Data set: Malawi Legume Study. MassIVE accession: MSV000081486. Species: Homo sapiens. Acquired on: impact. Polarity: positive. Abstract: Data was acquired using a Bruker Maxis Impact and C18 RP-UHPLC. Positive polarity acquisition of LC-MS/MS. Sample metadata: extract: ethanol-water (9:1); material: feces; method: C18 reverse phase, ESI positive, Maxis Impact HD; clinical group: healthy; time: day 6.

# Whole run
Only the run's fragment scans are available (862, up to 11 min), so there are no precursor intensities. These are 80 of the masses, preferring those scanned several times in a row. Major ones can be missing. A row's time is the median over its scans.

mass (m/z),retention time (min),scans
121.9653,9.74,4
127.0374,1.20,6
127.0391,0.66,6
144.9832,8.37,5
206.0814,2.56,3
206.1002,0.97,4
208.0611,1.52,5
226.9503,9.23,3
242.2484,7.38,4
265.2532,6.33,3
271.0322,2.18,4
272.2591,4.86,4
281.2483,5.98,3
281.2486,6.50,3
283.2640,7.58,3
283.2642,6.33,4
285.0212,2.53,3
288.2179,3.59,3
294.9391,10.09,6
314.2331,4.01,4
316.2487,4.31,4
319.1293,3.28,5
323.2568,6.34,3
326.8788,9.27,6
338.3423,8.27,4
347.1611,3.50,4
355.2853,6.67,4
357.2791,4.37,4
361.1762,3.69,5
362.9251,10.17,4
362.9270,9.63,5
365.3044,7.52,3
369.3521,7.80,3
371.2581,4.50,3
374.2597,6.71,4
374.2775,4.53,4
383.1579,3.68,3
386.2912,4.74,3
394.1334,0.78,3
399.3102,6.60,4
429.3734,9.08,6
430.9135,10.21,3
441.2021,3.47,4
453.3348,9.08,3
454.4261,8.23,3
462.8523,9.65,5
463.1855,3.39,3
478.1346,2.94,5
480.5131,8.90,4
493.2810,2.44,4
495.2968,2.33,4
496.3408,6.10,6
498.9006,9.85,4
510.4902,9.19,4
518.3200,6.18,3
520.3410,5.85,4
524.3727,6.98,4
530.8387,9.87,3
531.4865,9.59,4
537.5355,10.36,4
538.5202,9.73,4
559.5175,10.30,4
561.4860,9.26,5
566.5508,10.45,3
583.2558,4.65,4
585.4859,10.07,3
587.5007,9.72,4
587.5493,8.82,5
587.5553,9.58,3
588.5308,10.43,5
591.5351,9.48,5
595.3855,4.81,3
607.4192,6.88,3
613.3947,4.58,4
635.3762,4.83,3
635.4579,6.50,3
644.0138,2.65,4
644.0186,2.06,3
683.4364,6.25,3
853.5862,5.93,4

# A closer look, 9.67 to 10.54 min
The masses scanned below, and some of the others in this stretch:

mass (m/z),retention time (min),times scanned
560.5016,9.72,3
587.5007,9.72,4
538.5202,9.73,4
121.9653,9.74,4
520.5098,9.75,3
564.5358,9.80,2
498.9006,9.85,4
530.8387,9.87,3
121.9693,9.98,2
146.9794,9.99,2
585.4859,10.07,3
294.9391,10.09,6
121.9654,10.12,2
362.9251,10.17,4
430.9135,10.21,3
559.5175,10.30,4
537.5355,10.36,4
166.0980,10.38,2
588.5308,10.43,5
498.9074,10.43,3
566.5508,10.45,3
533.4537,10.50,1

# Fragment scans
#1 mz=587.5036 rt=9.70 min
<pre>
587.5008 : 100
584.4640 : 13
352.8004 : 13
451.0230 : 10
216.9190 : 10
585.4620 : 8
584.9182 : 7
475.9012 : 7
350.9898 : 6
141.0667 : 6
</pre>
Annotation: Best ion formula, uncertain: C38H67O4+. A better scan would help confirm this.

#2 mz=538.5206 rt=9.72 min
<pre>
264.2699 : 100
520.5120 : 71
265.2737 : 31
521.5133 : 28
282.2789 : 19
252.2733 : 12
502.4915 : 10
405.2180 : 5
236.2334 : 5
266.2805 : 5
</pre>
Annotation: Cer 18:1;O2/16:0, C34H67NO3, [M+H]+; ceramide by its class-specific fragments. Double-bond positions are not determined.
Peak formulas, by exact mass:
264.2699 C18H34N+
282.2789 C18H36NO+
520.5120 C34H66NO2+ (loss of H2O)

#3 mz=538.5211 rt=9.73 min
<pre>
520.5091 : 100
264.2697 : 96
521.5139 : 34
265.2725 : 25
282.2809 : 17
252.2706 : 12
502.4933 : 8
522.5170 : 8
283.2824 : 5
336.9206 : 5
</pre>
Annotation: Level 3: Cer 18:1;O2/16:0 | C34H67NO3 | [M+H]+.
Peak formulas, by exact mass:
252.2706 C17H34N+
264.2697 C18H34N+
282.2809 C18H36NO+
520.5091 C34H66NO2+ (loss of H2O)

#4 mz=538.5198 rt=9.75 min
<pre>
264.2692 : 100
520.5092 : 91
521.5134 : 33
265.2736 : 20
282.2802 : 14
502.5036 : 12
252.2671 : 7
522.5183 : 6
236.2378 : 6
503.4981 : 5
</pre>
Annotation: Level 3: Cer 18:1;O2/16:0 | C34H67NO3 | [M+H]+.
Peak formulas, by exact mass:
236.2378 C16H30N+
252.2671 C17H34N+
264.2692 C18H34N+
282.2802 C18H36NO+
520.5092 C34H66NO2+ (loss of H2O)

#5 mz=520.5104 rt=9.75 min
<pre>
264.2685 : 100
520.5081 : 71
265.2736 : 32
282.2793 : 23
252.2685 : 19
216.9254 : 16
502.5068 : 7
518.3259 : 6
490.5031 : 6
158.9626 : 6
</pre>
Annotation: Appears at about the same time as scan 2, and the two masses fit one molecule, C34H67NO3, as [M+H]+ there and [M+H-H2O]+ here. The ion is then C34H66NO2+.
Peak formulas, by exact mass:
252.2685 C17H34N+
264.2685 C18H34N+
282.2793 C18H36NO+
520.5081 precursor

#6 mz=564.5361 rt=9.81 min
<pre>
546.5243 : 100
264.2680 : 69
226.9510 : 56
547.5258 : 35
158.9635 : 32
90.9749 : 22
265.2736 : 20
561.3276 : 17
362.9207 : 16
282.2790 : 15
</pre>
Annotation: Fragments are those of a ceramide. Mass fits Cer 18:1;O2/18:1, C36H69NO3, as [M+H]+.
Peak formulas, by exact mass:
264.2680 C18H34N+
282.2790 C18H36NO+
546.5243 C36H68NO2+ (loss of H2O)

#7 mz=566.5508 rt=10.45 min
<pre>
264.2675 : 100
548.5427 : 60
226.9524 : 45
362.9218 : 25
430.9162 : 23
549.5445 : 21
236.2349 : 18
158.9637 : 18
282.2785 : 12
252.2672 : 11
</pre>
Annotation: The fragments point to ceramide: Cer 18:1;O2/18:0, C36H71NO3, [M+H]+.
Peak formulas, by exact mass:
252.2672 C17H34N+
264.2675 C18H34N+
282.2785 C18H36NO+
548.5427 C36H70NO2+ (loss of H2O)

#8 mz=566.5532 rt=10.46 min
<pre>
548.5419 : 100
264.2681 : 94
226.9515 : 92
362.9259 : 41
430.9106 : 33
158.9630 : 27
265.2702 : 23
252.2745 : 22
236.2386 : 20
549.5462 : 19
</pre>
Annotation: Lipid: Cer 18:1;O2/18:0 (C36H71NO3, [M+H]+).
Peak formulas, by exact mass:
236.2386 C16H30N+
264.2681 C18H34N+
548.5419 C36H70NO2+ (loss of H2O)

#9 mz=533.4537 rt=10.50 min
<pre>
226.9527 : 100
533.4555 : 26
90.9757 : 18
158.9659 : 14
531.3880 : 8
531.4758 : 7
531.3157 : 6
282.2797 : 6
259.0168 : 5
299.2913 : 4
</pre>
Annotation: Best ion formula, uncertain: C29H61N2O6+. A better scan would help confirm this. Some main peaks are unassigned, so the spectrum may be mixed.

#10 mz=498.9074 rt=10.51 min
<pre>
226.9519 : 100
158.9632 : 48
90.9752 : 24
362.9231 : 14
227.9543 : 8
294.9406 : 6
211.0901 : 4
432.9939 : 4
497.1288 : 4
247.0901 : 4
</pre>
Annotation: Reads as inorganic or metal-containing ion. (p = 0.80)

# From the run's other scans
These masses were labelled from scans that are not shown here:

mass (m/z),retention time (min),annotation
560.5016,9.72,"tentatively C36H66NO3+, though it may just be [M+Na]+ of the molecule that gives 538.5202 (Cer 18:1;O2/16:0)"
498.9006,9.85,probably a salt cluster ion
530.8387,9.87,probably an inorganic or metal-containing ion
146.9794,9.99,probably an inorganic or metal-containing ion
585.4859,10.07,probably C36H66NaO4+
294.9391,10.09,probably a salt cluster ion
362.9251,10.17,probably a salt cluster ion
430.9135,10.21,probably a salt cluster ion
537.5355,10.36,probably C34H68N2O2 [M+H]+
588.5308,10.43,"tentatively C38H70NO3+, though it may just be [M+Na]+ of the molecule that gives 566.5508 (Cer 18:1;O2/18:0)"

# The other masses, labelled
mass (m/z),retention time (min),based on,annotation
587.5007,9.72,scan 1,tentatively C38H67O4+
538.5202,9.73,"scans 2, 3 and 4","Cer 18:1;O2/16:0, C34H67NO3 [M+H]+"
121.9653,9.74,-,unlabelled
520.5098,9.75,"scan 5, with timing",probably [M+H-H2O]+ of the molecule that gives 538.5202 (Cer 18:1;O2/16:0)
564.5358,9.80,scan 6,"Cer 18:1;O2/18:1, C36H69NO3 [M+H]+"
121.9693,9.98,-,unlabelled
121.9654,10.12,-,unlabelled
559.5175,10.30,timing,probably [M+Na]+ of the molecule that gives 537.5355 (C34H68N2O2)
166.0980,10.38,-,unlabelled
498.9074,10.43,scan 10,probably an inorganic or metal-containing ion
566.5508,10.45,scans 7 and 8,"Cer 18:1;O2/18:0, C36H71NO3 [M+H]+"
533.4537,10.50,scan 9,tentatively C29H61N2O6+ (the spectrum may be mixed)

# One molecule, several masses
- At 9.73 min, 2 masses probably come from one molecule, Cer 18:1;O2/16:0 (C34H67NO3): 538.5202 [M+H]+ and 520.5098 [M+H-H2O]+.
- At 10.36 min, 2 masses probably come from one molecule, C34H68N2O2: 537.5355 [M+H]+ and 559.5175 [M+Na]+.